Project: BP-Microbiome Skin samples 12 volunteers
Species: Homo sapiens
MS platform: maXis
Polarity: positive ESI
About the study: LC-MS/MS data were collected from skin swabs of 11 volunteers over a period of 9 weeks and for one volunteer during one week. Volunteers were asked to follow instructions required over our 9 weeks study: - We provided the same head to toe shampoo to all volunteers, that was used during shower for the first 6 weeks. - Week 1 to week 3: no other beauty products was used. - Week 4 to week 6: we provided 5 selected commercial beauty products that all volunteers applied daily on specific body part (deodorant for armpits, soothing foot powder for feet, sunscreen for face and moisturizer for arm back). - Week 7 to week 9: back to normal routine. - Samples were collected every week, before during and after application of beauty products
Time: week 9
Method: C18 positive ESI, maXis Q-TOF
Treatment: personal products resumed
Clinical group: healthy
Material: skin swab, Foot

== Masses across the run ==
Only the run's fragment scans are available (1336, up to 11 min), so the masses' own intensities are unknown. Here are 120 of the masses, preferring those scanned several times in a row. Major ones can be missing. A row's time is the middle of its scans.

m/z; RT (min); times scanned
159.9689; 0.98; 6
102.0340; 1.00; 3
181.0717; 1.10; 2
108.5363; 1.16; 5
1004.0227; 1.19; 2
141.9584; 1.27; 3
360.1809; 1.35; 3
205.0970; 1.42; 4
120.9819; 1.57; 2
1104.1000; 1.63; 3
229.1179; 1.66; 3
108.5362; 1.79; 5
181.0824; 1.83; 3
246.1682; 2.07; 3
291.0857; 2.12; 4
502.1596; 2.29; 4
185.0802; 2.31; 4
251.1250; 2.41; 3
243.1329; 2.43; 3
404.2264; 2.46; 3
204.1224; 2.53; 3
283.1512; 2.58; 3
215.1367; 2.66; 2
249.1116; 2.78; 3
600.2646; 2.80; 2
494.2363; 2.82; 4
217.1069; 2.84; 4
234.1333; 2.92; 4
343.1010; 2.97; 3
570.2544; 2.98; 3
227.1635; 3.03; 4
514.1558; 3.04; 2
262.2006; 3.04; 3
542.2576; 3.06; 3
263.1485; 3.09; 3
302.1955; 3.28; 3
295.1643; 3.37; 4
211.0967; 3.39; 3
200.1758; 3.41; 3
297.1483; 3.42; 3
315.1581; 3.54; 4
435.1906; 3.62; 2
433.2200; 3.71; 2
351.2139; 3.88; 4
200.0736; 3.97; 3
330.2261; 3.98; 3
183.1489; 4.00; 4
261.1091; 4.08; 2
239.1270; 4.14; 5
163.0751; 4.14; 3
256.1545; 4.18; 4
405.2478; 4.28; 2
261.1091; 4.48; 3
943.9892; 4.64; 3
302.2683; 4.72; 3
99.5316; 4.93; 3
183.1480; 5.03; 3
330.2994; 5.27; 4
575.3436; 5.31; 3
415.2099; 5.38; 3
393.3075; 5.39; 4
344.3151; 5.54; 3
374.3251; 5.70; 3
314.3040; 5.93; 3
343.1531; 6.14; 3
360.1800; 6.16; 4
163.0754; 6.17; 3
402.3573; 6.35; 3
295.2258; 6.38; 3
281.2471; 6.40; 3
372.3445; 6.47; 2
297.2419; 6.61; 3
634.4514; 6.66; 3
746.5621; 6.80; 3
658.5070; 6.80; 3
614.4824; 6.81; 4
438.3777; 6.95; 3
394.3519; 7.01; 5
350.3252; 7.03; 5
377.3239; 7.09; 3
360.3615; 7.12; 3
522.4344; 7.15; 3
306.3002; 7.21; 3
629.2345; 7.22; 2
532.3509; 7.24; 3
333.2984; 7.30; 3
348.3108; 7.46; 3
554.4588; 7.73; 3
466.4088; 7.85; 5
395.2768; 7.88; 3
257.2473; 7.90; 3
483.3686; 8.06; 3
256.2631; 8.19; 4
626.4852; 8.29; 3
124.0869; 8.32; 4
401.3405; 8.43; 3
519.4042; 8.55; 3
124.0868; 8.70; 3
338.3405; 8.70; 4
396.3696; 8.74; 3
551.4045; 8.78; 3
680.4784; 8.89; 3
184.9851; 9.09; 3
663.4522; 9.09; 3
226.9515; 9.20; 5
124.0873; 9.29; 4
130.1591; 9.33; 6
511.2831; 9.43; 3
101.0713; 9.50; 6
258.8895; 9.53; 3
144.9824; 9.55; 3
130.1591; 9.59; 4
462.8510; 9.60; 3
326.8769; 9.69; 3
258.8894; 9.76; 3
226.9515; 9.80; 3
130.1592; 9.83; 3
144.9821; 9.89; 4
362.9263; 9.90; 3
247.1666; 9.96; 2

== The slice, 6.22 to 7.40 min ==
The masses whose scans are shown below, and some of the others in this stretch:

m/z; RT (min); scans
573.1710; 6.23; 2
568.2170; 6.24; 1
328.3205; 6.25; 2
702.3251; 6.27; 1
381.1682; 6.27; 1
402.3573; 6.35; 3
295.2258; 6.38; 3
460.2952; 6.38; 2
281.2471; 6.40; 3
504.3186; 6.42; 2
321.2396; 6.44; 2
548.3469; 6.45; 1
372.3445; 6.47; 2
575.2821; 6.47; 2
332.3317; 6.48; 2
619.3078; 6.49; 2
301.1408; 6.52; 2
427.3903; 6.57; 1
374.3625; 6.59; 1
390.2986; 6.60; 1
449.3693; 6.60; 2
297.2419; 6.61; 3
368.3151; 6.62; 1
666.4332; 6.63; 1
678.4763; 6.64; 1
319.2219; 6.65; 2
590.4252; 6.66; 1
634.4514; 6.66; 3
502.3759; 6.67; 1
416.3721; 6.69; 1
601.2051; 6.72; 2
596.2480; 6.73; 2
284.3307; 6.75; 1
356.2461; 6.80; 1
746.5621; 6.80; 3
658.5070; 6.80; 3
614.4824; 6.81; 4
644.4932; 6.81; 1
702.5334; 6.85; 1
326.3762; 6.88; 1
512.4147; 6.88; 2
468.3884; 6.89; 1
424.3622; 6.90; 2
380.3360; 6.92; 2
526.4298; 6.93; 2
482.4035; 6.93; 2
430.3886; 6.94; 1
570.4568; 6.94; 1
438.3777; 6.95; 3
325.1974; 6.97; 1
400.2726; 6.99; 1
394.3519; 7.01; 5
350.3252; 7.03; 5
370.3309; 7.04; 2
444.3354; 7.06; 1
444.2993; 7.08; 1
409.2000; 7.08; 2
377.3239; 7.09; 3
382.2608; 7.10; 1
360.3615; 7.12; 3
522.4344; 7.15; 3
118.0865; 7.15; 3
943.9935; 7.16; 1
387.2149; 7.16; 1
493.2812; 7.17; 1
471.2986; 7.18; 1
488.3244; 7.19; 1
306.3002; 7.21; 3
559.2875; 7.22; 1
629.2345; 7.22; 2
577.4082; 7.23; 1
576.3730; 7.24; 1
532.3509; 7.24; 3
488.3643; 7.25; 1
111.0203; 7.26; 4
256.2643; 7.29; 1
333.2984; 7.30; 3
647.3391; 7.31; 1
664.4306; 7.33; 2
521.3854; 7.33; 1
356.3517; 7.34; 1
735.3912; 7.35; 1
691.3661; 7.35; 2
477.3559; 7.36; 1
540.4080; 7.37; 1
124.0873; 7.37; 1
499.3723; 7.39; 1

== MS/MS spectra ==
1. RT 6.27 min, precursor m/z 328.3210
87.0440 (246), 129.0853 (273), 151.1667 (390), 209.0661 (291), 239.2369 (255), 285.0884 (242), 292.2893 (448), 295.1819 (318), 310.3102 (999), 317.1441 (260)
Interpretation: Composition C20H42NO2+; not identified further. Much of the strong signal is not assigned to this ion.

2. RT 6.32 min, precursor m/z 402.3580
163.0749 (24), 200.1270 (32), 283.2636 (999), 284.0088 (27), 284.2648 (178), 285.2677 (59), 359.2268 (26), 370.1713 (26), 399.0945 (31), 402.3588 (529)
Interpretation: [M]+ of C23H48NO4; a weak lead is 2-hexadecanoyloxyethyl-bis(2-hydroxyethyl)-methylazanium, CCCCCCCCCCCCCCCC(=O)OCC[N+](C)(CCO)CCO or something close to it. This scan alone may not settle the call. Confidence 0.64.
Assigned peaks:
- 402.3588 C23H48NO4+ precursor
- 283.2636 C18H35O2+

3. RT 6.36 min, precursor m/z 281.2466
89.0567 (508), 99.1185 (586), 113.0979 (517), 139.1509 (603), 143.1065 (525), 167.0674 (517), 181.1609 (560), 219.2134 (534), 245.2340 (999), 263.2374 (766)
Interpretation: Tentative composition C18H33O2+. Much of the strong signal is not assigned to this ion.

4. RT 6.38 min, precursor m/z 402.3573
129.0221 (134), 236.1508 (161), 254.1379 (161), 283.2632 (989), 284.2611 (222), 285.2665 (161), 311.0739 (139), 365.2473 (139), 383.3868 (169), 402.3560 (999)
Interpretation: Composition C23H48NO4+; not identified further. This scan alone may not settle the call.

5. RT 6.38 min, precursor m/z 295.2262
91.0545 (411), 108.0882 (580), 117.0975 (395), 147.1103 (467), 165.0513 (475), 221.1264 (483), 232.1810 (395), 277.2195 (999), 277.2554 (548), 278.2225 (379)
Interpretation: Composition C18H31O3+; not identified further. This scan alone may not settle the call. Much of the strong signal is not assigned to this ion.

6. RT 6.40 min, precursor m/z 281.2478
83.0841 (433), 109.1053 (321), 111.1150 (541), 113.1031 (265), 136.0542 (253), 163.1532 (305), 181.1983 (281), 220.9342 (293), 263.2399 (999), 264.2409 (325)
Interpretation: Composition C18H33O2+; not identified further. Much of the strong signal is not assigned to this ion.

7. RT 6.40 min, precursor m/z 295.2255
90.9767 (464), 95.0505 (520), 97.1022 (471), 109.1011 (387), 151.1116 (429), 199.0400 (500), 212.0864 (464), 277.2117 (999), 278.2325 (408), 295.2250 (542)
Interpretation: Tentative composition C18H31O3+. Much of the strong signal is not assigned to this ion.

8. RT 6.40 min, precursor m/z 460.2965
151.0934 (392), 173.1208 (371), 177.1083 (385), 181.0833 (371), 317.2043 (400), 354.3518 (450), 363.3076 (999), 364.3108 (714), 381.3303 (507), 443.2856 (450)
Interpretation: Tentative composition C20H46NO8S+. This scan alone may not settle the call. Much of the strong signal is not assigned to this ion.

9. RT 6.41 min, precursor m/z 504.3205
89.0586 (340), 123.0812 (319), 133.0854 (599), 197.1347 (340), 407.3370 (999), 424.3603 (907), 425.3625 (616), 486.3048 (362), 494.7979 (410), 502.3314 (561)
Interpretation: Tentative composition C22H50NO9S+. This scan alone may not settle the call.

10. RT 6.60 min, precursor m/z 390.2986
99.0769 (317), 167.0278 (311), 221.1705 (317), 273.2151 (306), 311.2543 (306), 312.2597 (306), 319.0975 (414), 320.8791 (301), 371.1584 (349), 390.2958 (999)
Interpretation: Tentative composition C22H41NNaO3+. Another ion of the same compound would help confirm this. Much of the strong signal is not assigned to this ion.

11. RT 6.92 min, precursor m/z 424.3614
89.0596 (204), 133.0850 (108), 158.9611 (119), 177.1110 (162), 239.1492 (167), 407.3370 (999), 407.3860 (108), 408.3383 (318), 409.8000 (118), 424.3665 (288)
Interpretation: [M+NH4]+ of C22H46O6; probably Laureth-5, CCCCCCCCCCCCOCCOCCOCCOCCOCCO or a near isomer. Confidence 0.83.
Assigned peaks:
- 424.3665 C22H50NO6+ precursor
- 407.3370 C22H47O6+ (loss of NH3)
- 239.1492 C10H23O6+

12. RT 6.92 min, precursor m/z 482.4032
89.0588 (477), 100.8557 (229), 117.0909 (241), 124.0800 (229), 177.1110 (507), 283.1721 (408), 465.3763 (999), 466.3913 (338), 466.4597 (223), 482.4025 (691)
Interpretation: Tentative composition C25H56NO7+. This scan alone may not settle the call. Much of the strong signal is not assigned to this ion.

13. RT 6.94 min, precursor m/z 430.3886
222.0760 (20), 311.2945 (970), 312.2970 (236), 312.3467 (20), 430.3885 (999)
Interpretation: Tentative composition C25H52NO4+. This scan alone may not settle the call. Confidence 0.78.
Candidates, with the chance of each:
- bis(2-hydroxyethyl)-methyl-(2-octadecanoyloxyethyl)azanium, CCCCCCCCCCCCCCCCCC(=O)OCC[N+](C)(CCO)CCO as [M]+, p=0.17
- 2-(2-prop-2-enoxyethoxy)ethyl octadecanoate, C=CCOCCOCCOC(=O)CCCCCCCCCCCCCCCCC as [M+NH4]+, p=0.05
- other, p=0.78
Assigned peaks:
- 430.3885 C25H52NO4+ precursor
- 311.2945 C20H39O2+

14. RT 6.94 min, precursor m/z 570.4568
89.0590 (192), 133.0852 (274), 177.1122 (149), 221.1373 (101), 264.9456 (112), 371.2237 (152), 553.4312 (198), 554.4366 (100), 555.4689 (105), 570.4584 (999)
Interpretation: Tentative composition C29H64NO9+. This spectrum alone may not be enough to confirm it.

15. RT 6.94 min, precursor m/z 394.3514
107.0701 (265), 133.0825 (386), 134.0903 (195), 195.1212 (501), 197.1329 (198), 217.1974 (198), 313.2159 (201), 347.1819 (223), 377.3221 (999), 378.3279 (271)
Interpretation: Composition C21H48NO5+; not identified further. This scan alone may not settle the call. Much of the strong signal is not assigned to this ion.

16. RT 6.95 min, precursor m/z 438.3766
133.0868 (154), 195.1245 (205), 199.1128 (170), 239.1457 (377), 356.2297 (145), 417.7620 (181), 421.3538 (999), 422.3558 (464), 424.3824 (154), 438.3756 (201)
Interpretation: Tentative composition C23H52NO6+. This scan alone may not settle the call. Much of the strong signal is not assigned to this ion.

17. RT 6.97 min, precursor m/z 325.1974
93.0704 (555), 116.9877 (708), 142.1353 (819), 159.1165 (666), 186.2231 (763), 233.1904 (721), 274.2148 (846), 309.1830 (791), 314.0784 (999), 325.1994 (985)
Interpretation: Composition C16H30NaO5+; not identified further. Another ion of the same compound would help confirm this.

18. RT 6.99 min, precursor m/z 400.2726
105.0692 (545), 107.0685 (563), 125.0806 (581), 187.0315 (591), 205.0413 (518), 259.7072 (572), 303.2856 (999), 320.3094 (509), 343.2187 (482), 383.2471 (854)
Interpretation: Tentative composition C18H42NO6S+. This scan alone may not settle the call.

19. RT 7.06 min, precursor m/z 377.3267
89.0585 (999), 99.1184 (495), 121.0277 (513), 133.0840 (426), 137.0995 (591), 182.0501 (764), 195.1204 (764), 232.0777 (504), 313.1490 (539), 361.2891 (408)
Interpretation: Tentative composition C21H45O5+. This scan alone may not settle the call. Much of the strong signal is not assigned to this ion.

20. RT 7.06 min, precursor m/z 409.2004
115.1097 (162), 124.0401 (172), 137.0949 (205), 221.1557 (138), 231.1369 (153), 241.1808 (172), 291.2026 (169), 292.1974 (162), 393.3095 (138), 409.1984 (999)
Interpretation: Fragments with one fitting formula: 124.0401 C6H6NO2+.

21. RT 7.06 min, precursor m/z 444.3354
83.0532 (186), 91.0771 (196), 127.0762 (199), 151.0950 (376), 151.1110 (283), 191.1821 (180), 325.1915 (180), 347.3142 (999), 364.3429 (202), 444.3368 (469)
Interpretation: Fragments with one fitting formula: 127.0762 C7H11O2+.

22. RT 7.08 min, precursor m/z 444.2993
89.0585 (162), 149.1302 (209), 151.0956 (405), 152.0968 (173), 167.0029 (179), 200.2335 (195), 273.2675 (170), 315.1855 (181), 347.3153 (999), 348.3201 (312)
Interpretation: Composition C20H46NO7S+; not identified further. This scan alone may not settle the call.

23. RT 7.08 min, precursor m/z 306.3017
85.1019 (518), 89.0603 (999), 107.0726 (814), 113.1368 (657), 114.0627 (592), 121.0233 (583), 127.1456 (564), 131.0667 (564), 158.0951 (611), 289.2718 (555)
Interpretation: Fragments with one fitting formula: 89.0603 C4H9O2+, 85.1019 C6H13+. Often a marker: 89.0603 (polyethylene glycol unit); isomers are possible.

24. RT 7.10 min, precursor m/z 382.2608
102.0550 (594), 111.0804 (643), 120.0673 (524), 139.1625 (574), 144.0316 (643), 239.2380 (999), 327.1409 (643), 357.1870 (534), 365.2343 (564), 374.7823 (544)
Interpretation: Mass differences fit NH3 to 365.2343. Fragments with one fitting formula: 102.0550 C4H8NO2+.

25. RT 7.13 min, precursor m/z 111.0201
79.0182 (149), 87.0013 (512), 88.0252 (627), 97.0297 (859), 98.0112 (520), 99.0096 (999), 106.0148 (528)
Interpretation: No annotation.

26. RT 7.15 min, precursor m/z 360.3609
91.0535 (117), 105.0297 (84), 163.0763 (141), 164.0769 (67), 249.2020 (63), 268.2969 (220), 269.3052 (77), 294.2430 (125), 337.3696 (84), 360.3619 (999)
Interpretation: Tentative composition C25H46N+.

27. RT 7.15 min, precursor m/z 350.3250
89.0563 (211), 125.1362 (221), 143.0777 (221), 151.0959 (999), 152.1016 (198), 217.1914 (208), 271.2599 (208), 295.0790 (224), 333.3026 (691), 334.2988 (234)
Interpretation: Tentative composition C19H44NO4+. Much of the strong signal is not assigned to this ion.

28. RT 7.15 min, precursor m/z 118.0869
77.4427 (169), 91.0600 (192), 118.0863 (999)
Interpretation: Composition C5H12NO2+; not identified further. This scan alone may not settle the call.

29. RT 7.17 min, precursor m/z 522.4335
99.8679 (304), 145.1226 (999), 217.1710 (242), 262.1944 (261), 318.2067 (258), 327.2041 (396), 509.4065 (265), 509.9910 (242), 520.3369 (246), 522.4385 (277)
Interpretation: No annotation.

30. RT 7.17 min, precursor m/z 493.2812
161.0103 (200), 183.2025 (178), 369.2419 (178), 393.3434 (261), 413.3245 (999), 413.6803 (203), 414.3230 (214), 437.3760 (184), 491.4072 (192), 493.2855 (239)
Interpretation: Mass differences fit SO3 to 413.3245.

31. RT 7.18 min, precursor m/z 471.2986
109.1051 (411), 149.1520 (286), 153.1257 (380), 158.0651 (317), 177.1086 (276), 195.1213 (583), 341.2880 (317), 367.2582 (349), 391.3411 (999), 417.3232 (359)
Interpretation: Composition C22H47O8S+; not identified further. This scan alone may not settle the call. Much of the strong signal is not assigned to this ion.

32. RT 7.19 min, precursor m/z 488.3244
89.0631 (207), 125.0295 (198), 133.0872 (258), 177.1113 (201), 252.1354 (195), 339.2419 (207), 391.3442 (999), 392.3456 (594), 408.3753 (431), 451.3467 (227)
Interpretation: Tentative composition C22H50NO8S+. This scan alone may not settle the call.

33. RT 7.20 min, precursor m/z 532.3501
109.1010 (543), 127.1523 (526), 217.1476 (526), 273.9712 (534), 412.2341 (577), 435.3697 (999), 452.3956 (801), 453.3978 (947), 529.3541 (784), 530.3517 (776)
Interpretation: Tentative composition C24H54NO9S+. This scan alone may not settle the call.

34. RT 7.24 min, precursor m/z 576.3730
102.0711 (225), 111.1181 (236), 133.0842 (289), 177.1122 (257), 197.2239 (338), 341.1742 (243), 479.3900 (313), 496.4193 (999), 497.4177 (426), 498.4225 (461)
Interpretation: Fragments with one fitting formula: 111.1181 C8H15+.

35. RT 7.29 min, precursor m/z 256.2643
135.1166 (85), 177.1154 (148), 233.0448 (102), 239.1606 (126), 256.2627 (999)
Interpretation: Tentative composition C16H34NO+. This scan alone may not settle the call.

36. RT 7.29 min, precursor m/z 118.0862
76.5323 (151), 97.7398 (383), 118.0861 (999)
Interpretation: Composition C5H12NO2+; not identified further. This scan alone may not settle the call.

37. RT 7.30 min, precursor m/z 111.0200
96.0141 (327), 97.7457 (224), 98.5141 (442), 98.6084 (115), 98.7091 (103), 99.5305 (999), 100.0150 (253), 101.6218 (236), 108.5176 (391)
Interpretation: Tentative composition C2H8O3P+. This scan alone may not settle the call. Much of the strong signal is not assigned to this ion.

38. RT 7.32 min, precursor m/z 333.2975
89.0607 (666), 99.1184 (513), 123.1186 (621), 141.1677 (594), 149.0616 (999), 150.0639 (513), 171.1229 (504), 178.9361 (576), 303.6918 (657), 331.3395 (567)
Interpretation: Tentative composition C19H41O4+. This scan alone may not settle the call. Much of the strong signal is not assigned to this ion.

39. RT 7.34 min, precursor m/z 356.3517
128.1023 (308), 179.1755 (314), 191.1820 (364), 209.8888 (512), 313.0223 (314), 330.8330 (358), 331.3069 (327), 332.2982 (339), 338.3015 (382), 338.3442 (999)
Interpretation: Tentative composition C22H46NO2+. Much of the strong signal is not assigned to this ion.

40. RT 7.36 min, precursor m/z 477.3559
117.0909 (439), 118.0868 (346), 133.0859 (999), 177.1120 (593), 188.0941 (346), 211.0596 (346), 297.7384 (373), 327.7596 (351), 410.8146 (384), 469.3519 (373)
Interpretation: Tentative composition C29H49O5+. This scan alone may not settle the call. Much of the strong signal is not assigned to this ion.

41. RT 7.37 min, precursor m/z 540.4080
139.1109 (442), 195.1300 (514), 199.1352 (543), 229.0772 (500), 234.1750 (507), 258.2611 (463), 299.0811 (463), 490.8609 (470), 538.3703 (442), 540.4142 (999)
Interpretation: Tentative composition C27H58NO9+. This spectrum alone may not be enough to confirm it. Much of the strong signal is not assigned to this ion.

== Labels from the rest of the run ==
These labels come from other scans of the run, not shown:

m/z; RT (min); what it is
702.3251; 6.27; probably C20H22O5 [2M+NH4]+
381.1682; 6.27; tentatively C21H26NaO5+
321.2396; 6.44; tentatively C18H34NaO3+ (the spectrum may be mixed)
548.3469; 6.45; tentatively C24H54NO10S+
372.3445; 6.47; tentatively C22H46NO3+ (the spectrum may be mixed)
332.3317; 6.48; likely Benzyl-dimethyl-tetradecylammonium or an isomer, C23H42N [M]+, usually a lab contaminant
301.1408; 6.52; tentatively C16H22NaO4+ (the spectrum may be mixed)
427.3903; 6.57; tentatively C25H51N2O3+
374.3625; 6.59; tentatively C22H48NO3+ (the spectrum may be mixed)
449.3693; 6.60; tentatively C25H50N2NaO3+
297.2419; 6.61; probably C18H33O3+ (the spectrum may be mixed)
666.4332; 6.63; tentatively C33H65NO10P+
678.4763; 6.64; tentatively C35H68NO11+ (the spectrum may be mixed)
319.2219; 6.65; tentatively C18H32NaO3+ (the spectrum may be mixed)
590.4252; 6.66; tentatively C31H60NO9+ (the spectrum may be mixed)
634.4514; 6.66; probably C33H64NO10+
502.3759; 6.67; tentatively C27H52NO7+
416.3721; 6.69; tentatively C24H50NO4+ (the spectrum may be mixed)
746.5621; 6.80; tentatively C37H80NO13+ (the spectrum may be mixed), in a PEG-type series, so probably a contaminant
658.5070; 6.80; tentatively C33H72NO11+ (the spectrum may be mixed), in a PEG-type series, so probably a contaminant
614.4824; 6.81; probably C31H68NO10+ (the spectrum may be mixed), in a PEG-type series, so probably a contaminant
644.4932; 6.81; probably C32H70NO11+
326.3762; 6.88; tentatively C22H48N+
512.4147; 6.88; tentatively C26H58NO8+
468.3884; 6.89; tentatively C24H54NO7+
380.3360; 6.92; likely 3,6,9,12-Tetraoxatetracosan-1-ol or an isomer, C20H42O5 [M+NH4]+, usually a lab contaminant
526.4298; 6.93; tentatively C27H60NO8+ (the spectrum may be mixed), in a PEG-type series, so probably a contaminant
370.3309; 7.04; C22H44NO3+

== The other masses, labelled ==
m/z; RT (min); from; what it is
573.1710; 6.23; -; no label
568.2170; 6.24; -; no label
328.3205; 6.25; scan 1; probably C20H42NO2+ (the spectrum may be mixed)
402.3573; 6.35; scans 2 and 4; tentatively 2-hexadecanoyloxyethyl-bis(2-hydroxyethyl)-methylazanium or an isomer, C23H48NO4 [M]+, usually a lab contaminant
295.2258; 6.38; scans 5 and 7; probably C18H31O3+ (the spectrum may be mixed)
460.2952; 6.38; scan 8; tentatively C20H46NO8S+ (the spectrum may be mixed)
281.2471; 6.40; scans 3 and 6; tentatively C18H33O2+ (the spectrum may be mixed)
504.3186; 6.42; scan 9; tentatively C22H50NO9S+
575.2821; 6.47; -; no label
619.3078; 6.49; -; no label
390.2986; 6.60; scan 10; tentatively C22H41NNaO3+ (the spectrum may be mixed)
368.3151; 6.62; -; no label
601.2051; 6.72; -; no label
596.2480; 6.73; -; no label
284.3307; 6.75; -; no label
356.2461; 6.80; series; probably a PEG-type polymer or detergent, in a series with steps of C2H4O
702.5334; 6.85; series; probably a PEG-type polymer or detergent, in a series with steps of C2H4O
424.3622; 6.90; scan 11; likely Laureth-5 or an isomer, C22H46O6 [M+NH4]+, usually a lab contaminant
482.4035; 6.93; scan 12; tentatively C25H56NO7+ (the spectrum may be mixed), in a PEG-type series, so probably a contaminant
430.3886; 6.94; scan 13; tentatively C25H52NO4+
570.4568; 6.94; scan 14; tentatively C29H64NO9+, in a PEG-type series, so probably a contaminant
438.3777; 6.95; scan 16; tentatively C23H52NO6+ (the spectrum may be mixed), in a PEG-type series, so probably a contaminant
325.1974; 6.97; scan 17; probably C16H30NaO5+
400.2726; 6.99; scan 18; tentatively C18H42NO6S+, in a PEG-type series, so probably a contaminant
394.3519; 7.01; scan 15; probably C21H48NO5+ (the spectrum may be mixed), in a PEG-type series, so probably a contaminant
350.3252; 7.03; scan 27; tentatively C19H44NO4+ (the spectrum may be mixed), in a PEG-type series, so probably a contaminant
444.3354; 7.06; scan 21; no label
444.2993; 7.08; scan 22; probably C20H46NO7S+, in a PEG-type series, so probably a contaminant
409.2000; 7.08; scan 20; no label
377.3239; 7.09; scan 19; tentatively C21H45O5+ (the spectrum may be mixed)
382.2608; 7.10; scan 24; no label
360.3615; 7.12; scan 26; tentatively C25H46N+
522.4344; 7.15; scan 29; no label
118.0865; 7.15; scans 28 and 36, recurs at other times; probably C5H12NO2+ (perhaps background, or a peak's tail)
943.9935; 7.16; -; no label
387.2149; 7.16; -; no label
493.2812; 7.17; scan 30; no label
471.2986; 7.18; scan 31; probably C22H47O8S+ (the spectrum may be mixed)
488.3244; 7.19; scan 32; tentatively C22H50NO8S+, in a PEG-type series, so probably a contaminant
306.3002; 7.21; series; probably a PEG-type polymer or detergent, in a series with steps of C2H4O
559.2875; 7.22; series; probably a PEG-type polymer or detergent, in a series with steps of C2H4O
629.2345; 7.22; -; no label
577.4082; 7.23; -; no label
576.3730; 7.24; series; probably a PEG-type polymer or detergent, in a series with steps of C2H4O
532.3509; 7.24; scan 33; tentatively C24H54NO9S+, in a PEG-type series, so probably a contaminant
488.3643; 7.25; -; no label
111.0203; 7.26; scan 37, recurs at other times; tentatively C2H8O3P+ (the spectrum may be mixed) (perhaps background, or a peak's tail)
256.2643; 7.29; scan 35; tentatively C16H34NO+
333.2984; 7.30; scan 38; tentatively C19H41O4+ (the spectrum may be mixed)
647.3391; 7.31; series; probably a PEG-type polymer or detergent, in a series with steps of C2H4O
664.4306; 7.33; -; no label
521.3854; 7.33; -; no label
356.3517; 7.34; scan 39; tentatively C22H46NO2+ (the spectrum may be mixed)
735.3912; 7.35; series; probably a PEG-type polymer or detergent, in a series with steps of C2H4O
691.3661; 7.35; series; probably a PEG-type polymer or detergent, in a series with steps of C2H4O
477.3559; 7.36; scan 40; tentatively C29H49O5+ (the spectrum may be mixed)
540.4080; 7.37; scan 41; tentatively C27H58NO9+ (the spectrum may be mixed)
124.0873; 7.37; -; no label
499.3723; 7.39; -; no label